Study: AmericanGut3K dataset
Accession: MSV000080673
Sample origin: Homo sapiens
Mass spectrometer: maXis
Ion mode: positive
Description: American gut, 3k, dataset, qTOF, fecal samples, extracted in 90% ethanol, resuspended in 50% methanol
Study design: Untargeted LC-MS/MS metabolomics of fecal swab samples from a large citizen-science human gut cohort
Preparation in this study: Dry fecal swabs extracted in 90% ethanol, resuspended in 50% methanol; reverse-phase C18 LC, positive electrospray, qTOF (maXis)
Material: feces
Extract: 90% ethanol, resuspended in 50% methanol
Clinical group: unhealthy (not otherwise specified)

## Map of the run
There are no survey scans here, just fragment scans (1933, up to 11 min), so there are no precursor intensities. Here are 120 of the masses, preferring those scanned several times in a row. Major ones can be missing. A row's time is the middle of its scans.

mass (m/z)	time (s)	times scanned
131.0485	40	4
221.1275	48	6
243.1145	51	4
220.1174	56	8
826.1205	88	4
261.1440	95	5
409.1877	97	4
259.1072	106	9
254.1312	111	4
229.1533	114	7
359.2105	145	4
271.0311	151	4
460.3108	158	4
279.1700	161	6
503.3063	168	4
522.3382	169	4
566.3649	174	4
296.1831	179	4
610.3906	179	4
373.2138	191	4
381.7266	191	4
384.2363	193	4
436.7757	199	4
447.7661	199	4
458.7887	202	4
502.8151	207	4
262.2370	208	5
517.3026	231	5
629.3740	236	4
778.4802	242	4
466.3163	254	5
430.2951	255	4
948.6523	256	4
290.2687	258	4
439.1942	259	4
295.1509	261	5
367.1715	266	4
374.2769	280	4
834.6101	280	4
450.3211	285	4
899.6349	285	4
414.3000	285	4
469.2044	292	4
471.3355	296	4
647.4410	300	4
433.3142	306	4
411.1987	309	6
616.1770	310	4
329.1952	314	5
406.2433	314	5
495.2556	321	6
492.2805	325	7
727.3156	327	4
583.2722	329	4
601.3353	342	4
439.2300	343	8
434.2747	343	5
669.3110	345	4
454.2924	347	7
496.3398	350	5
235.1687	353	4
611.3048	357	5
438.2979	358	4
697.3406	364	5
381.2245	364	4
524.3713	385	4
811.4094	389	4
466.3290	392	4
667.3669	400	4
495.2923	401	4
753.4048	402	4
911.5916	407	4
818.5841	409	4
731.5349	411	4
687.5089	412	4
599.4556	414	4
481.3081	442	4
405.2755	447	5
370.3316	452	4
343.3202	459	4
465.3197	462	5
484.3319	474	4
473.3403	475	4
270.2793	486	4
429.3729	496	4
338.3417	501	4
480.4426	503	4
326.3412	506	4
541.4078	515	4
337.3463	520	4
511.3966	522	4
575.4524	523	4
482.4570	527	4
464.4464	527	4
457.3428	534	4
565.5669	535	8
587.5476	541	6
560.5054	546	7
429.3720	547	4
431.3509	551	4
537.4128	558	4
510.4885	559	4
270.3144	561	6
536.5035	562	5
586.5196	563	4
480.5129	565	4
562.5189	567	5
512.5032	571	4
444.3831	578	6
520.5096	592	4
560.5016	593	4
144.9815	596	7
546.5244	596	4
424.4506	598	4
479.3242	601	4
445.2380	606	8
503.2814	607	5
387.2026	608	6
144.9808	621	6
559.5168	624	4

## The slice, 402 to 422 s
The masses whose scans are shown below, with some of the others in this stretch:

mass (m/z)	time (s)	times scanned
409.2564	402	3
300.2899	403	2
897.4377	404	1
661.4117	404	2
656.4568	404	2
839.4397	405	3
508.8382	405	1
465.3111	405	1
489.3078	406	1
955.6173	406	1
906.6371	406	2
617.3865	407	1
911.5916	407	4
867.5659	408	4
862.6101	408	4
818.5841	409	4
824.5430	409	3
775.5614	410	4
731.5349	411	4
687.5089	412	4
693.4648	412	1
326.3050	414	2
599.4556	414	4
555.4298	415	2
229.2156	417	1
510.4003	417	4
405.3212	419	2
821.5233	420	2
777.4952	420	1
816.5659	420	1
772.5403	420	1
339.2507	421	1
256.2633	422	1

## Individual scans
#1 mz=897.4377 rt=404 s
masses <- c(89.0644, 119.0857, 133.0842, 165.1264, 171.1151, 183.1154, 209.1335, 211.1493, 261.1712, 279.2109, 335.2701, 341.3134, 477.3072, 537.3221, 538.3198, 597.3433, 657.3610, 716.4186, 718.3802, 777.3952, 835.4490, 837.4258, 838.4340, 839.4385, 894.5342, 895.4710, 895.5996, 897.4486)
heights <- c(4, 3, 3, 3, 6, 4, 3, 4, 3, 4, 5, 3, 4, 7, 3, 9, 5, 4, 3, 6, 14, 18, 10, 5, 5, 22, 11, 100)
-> Tentative composition C50H66NaO13+. This scan alone may not settle the call.

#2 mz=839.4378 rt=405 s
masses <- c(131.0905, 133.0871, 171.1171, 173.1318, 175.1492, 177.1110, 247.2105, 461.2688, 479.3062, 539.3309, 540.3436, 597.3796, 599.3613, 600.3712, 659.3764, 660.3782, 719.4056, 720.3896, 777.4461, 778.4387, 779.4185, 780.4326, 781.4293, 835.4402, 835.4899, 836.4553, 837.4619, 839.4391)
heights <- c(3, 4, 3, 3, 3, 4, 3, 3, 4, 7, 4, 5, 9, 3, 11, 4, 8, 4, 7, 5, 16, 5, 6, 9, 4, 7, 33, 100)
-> Tentative composition C41H68NaO16+. This scan alone may not settle the call.

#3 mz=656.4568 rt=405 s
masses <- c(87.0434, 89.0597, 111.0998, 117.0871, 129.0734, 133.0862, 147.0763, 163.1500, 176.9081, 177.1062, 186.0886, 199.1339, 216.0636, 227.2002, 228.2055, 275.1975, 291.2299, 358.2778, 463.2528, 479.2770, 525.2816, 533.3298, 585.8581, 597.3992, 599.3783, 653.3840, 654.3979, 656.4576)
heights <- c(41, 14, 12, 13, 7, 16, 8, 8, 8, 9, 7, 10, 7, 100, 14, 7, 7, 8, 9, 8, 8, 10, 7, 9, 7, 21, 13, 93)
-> Tentative composition C32H66NO12+.
Peak assignments:
  m/z 656.4576 precursor
  m/z 291.2299 C19H31O2+
  m/z 227.2002 C14H27O2+
  m/z 199.1339 C14H17N+•
  m/z 133.0862 C6H13O3+
  m/z 89.0597 C4H9O2+
  m/z 87.0434 C4H7O2+
Possible structures for C32H62O12 [M+NH4]+ (probability):
  CCCCCCCCCCCC(=O)OCCOCCOCCOCCOCCOCCOCCOCCOCCOC(C)=O (7%)
  CCCCCCCCCCCC(=O)OCCOCCOCCOCCOCCOCCOCCOCCOCCC(=O)OC (3%)
  something else (90%)

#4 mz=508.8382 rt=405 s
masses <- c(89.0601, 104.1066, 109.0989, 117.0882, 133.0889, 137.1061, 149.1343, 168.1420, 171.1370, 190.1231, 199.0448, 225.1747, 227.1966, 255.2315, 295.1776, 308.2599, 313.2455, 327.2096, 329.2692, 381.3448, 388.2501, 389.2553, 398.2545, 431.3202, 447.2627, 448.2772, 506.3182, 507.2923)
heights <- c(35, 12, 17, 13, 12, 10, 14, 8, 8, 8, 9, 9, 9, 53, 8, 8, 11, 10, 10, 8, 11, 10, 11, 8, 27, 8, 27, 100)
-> Small ions: 137.1061 C8H13N2+, 104.1066 C5H14NO+, 89.0601 C4H9O2+. Possible markers: 89.0601 (polyethylene glycol unit). No confident formula. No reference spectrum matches.

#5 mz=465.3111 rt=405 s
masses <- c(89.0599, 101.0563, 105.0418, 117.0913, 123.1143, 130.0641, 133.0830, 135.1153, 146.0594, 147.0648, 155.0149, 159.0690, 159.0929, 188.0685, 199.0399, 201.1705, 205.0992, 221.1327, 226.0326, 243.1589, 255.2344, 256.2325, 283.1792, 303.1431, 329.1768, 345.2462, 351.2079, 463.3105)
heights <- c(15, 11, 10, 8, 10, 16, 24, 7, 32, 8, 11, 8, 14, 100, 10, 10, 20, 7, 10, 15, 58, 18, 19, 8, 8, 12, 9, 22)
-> Composition C29H41N2O3+; not identified further.

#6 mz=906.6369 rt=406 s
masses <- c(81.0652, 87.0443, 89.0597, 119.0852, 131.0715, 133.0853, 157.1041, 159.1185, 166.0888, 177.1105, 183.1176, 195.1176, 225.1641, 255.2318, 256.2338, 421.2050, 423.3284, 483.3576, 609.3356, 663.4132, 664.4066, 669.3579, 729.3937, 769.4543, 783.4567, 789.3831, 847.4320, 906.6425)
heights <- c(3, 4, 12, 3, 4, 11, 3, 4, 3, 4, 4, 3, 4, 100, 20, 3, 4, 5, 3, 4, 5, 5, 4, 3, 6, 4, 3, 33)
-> [M+NH4]+ of C44H88O17; probably CCCCCCCCCCCCCC(=O)OCCOCCOCCOCCOCCOCCOCCOCCOCCOCCOCCOCCOCCOCCOCCO or a near isomer. Class: Fatty Acyls.
Peak assignments:
  m/z 906.6425 precursor
  m/z 664.4066 C29H62NO15+
  m/z 663.4132 C30H63O15+
  m/z 423.3284 C22H47O7+
  m/z 255.2318 C16H31O2+
  m/z 133.0853 C6H13O3+
  m/z 89.0597 C4H9O2+

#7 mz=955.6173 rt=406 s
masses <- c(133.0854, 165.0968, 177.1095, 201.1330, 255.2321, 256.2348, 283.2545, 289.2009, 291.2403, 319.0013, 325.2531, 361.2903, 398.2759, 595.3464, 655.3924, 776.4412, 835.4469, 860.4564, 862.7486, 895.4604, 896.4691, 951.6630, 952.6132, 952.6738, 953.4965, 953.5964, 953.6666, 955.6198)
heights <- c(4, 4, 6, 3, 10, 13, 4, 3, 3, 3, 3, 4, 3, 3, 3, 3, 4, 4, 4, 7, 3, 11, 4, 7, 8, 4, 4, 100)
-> Composition C46H92NaO18+; not identified further. This ion alone may not settle the call.

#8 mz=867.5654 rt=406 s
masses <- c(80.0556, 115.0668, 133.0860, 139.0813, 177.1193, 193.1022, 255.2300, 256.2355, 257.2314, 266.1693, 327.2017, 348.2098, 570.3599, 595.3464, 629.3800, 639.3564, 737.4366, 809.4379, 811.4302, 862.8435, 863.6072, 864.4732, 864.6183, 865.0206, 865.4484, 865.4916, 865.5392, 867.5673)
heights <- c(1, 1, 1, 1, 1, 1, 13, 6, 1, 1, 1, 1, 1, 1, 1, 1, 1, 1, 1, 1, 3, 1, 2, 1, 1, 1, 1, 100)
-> [M+Na]+ of C42H84O16; probably CCCCCCCCCCCCCC(=O)OCCOCCOCCOCCOCCOCCOCCOCCOCCOCCOCCOCCOCCOCCO or a near isomer. Class: Fatty Acyls. This ion alone may not settle the call.
Peak assignments:
  m/z 867.5673 precursor
  m/z 639.3564 C28H56NaO14+
  m/z 327.2017 C14H31O8+
  m/z 255.2300 C16H31O2+
  m/z 133.0860 C6H13O3+

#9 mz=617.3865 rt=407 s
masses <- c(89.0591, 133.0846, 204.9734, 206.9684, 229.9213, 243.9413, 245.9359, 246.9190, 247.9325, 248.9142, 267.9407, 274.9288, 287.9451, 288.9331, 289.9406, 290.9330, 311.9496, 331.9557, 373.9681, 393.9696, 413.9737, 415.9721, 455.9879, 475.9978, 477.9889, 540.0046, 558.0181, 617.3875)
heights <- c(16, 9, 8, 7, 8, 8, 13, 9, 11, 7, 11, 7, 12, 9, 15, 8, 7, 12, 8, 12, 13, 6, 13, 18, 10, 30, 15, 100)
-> Tentative composition C30H58NaO11+. This scan alone may not settle the call. Some main peaks are unassigned, so the spectrum may be mixed.

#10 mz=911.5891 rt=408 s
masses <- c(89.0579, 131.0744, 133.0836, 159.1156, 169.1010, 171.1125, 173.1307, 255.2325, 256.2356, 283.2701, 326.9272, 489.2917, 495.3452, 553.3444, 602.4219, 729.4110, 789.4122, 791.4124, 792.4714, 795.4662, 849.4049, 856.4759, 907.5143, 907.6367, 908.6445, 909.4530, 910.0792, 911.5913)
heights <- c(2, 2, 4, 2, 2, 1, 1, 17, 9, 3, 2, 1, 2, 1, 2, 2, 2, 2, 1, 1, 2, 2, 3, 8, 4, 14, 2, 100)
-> Elutes with scan 6, and together they fit one molecule, C44H88O17, as [M+NH4]+ there and [M+Na]+ here. From this scan alone: Tentative composition C62H80NaO4+. This ion alone may not settle the call.

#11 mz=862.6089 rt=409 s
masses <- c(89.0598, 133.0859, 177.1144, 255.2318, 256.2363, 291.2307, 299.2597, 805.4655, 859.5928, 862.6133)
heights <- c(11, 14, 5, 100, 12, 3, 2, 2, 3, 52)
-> Appears at about the same time as scan 8, and the two masses fit one molecule, C42H84O16, as [M+Na]+ there and [M+NH4]+ here. Going by this scan only: Small ions: 133.0859 C6H13O3+, 89.0598 C4H9O2+. No confident formula. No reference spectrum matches.

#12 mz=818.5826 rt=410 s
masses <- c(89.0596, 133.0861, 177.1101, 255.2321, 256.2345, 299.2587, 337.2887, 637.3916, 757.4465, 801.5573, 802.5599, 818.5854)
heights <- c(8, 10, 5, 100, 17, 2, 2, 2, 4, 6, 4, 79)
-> [M+NH4]+ of C40H80O15; probably CCCCCCCCCCCCCC(=O)OCCOCCOCCOCCOCCOCCOCCOCCOCCOCCOCCOCCOCCO or a near isomer. Class: Fatty Acyls.
Peak assignments:
  m/z 818.5854 precursor
  m/z 801.5573 C40H81O15+
  m/z 255.2321 C16H31O2+
  m/z 133.0861 C6H13O3+
  m/z 89.0596 C4H9O2+

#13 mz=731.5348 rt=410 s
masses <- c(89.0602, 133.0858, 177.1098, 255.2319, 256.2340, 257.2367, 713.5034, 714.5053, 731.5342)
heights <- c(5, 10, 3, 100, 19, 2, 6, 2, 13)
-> Tentative composition C37H77O13+. The selected precursor is its M+2 isotope peak.

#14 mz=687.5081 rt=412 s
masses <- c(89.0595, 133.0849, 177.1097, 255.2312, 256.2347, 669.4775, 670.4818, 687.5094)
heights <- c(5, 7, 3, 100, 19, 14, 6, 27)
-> Tentative composition C35H73O12+. The selected precursor is its M+2 isotope peak.

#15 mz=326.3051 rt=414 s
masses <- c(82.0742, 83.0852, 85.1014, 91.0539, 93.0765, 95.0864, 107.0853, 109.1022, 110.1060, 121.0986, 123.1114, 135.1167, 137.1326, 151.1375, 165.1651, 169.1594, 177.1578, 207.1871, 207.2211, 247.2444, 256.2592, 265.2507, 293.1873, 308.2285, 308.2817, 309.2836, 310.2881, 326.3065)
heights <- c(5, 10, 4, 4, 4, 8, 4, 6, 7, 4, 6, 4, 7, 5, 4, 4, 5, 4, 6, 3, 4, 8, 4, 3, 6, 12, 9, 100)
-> Composition C20H40NO2+; not identified further.

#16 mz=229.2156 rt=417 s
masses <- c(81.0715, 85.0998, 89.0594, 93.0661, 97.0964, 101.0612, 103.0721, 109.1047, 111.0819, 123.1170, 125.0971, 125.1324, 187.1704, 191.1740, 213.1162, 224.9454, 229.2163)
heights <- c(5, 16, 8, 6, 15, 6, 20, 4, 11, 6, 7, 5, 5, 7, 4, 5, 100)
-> C14H29O2+; most likely C14H28O2 as [M+H]+. No structure assigned.

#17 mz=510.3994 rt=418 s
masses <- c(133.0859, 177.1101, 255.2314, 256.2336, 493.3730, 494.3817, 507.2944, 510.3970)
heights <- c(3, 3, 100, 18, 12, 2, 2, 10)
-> Tentatively CCCCCCCCCCCCCC(=O)OCCOCCOCCOCCOCCOCCO or a related isomer (C26H52O8, [M+NH4]+). Class: Fatty Acyls.
Peak assignments:
  m/z 510.3970 precursor
  m/z 493.3730 C26H53O8+
  m/z 255.2314 C16H31O2+

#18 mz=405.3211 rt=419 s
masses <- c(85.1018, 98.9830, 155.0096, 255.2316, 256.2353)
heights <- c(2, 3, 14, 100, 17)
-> Tentatively 2-[2-[2-(2-hydroxyethoxy)ethoxy]ethoxy]ethyl tetradecanoate, CCCCCCCCCCCCCC(=O)OCCOCCOCCOCCO or a related isomer (C22H44O6, [M+H]+). Class: Fatty Acyls.
Peak assignments:
  m/z 255.2316 C16H31O2+

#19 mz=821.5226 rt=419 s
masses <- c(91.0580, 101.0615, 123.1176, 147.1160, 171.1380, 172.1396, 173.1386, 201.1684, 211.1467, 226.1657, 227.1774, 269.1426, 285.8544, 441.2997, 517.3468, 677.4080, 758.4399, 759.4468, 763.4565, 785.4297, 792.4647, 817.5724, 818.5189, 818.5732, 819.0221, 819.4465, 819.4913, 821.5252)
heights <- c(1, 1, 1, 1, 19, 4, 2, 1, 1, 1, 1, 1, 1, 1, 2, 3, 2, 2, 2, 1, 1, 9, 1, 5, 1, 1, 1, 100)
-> C40H78NaO15+; most likely C40H78O15 as [M+Na]+. No structure assigned. This scan alone may not settle the call.
Peak assignments:
  m/z 821.5252 precursor
  m/z 677.4080 C32H62NaO13+
  m/z 441.2997 C28H41O4+
  m/z 211.1467 C16H19+
  m/z 171.1380 C10H19O2+
  m/z 147.1160 C11H15+
Possible structures for C40H78O15 [M+Na]+ (probability):
  CCCCCCCC(=O)OCCOCCOCCOCCOCCOCCOCCOCCOCCOCCOCCOCCOC(=O)CCCCCCC (19%)
  CCCCC(CC)C(=O)OCCOCCOCCOCCOCCOCCOCCOCCOCCOCCOCCOCCOC(=O)C(CC)CCCC (15%)
  CCCCCCCC(=O)OCCOCCOCCOCCOCCOCCOCCOCCOCCOCCOCCOCCOC(=O)C(CC)CCCC (5%)
  something else (61%)

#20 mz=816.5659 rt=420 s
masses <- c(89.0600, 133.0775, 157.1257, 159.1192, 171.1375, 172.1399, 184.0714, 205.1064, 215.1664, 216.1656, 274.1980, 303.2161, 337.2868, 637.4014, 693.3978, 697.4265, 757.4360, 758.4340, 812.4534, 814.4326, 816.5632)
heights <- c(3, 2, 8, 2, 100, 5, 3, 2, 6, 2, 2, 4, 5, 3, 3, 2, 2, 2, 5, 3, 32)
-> Elutes with scan 19, and together they fit one molecule, C40H78O15, as [M+Na]+ there and [M+NH4]+ here. Tentatively CCCCCCCC(=O)OCCOCCOCCOCCOCCOCCOCCOCCOCCOCCOCCOCCOC(=O)CCCCCCC or a related isomer (C40H78O15, [M+NH4]+). This scan alone may not settle the call.
Peak assignments:
  m/z 816.5632 precursor
  m/z 337.2868 C25H37+
  m/z 171.1375 C10H19O2+
Possible structures for C40H78O15 [M+NH4]+ (probability):
  CCCCCCCC(=O)OCCOCCOCCOCCOCCOCCOCCOCCOCCOCCOCCOCCOC(=O)CCCCCCC (39%)
  CCCCCCCCCC(=O)OCCOCCOCCOCCOCCOCCOCCOCCOCCOCCOCCOCCOC(=O)CCCCC (10%)
  CCCCC(CC)C(=O)OCCOCCOCCOCCOCCOCCOCCOCCOCCOCCOCCOCCOC(=O)C(CC)CCCC (10%)
  CCCCCCCC(=O)OCCOCCOCCOCCOCCOCCOCCOCCOCCOCCOCCOCCOC(=O)C(CC)CCCC (8%)
  something else (33%)

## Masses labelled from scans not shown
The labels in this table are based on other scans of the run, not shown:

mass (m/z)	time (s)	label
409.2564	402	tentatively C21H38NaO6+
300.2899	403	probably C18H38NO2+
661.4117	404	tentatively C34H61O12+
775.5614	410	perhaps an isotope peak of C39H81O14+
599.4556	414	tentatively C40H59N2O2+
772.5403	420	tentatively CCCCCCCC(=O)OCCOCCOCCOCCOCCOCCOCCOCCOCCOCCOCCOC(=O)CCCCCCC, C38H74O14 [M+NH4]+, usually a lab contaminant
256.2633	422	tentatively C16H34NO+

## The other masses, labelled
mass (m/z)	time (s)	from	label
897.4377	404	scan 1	tentatively C50H66NaO13+
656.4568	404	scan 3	tentatively C32H66NO12+
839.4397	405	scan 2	tentatively C41H68NaO16+
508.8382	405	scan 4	not assigned
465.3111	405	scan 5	probably C29H41N2O3+
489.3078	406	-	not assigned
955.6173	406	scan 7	probably C46H92NaO18+
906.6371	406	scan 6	likely CCCCCCCCCCCCCC(=O)OCCOCCOCCOCCOCCOCCOCCOCCOCCOCCOCCOCCOCCOCCOCCO or an isomer, C44H88O17 [M+NH4]+, usually a lab contaminant
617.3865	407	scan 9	tentatively C30H58NaO11+ (the spectrum may be mixed)
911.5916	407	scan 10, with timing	tentatively C62H80NaO4+, though it may just be [M+Na]+ of the molecule that gives 906.6371 (C44H88O17), usually a lab contaminant
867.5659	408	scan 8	likely CCCCCCCCCCCCCC(=O)OCCOCCOCCOCCOCCOCCOCCOCCOCCOCCOCCOCCOCCOCCO or an isomer, C42H84O16 [M+Na]+, usually a lab contaminant
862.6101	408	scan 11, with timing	probably [M+NH4]+ of the molecule that gives 867.5659 (C42H84O16), usually a lab contaminant
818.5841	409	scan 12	likely CCCCCCCCCCCCCC(=O)OCCOCCOCCOCCOCCOCCOCCOCCOCCOCCOCCOCCOCCO or an isomer, C40H80O15 [M+NH4]+, usually a lab contaminant
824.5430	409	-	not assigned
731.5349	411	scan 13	perhaps an isotope peak of C37H77O13+
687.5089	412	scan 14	perhaps an isotope peak of C35H73O12+
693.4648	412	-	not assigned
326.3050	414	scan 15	probably C20H40NO2+
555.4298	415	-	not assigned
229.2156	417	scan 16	probably C14H28O2 [M+H]+
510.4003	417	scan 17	tentatively CCCCCCCCCCCCCC(=O)OCCOCCOCCOCCOCCOCCO or an isomer, C26H52O8 [M+NH4]+, usually a lab contaminant
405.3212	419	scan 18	tentatively 2-[2-[2-(2-hydroxyethoxy)ethoxy]ethoxy]ethyl tetradecanoate or an isomer, C22H44O6 [M+H]+, usually a lab contaminant
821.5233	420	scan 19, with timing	probably [M+Na]+ of the molecule that gives 816.5659 (C40H78O15), usually a lab contaminant
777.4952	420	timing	probably [M+Na]+ of the molecule that gives 772.5403 (C38H74O14), usually a lab contaminant
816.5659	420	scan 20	tentatively CCCCCCCC(=O)OCCOCCOCCOCCOCCOCCOCCOCCOCCOCCOCCOCCOC(=O)CCCCCCC or an isomer, C40H78O15 [M+NH4]+, usually a lab contaminant
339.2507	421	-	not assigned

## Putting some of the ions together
- At 408 s, 2 masses probably come from one molecule, likely CCCCCCCCCCCCCC(=O)OCCOCCOCCOCCOCCOCCOCCOCCOCCOCCOCCOCCOCCOCCO or an isomer (C42H84O16), usually a lab contaminant: 867.5659 [M+Na]+ and 862.6101 [M+NH4]+.
- At 420 s, 2 masses probably come from one molecule, tentatively CCCCCCCC(=O)OCCOCCOCCOCCOCCOCCOCCOCCOCCOCCOCCOCCOC(=O)CCCCCCC or an isomer (C40H78O15), usually a lab contaminant: 816.5659 [M+NH4]+ and 821.5233 [M+Na]+.
- At 420 s, 2 masses probably come from one molecule, tentatively CCCCCCCC(=O)OCCOCCOCCOCCOCCOCCOCCOCCOCCOCCOCCOC(=O)CCCCCCC (C38H74O14), usually a lab contaminant: 772.5403 [M+NH4]+ and 777.4952 [M+Na]+.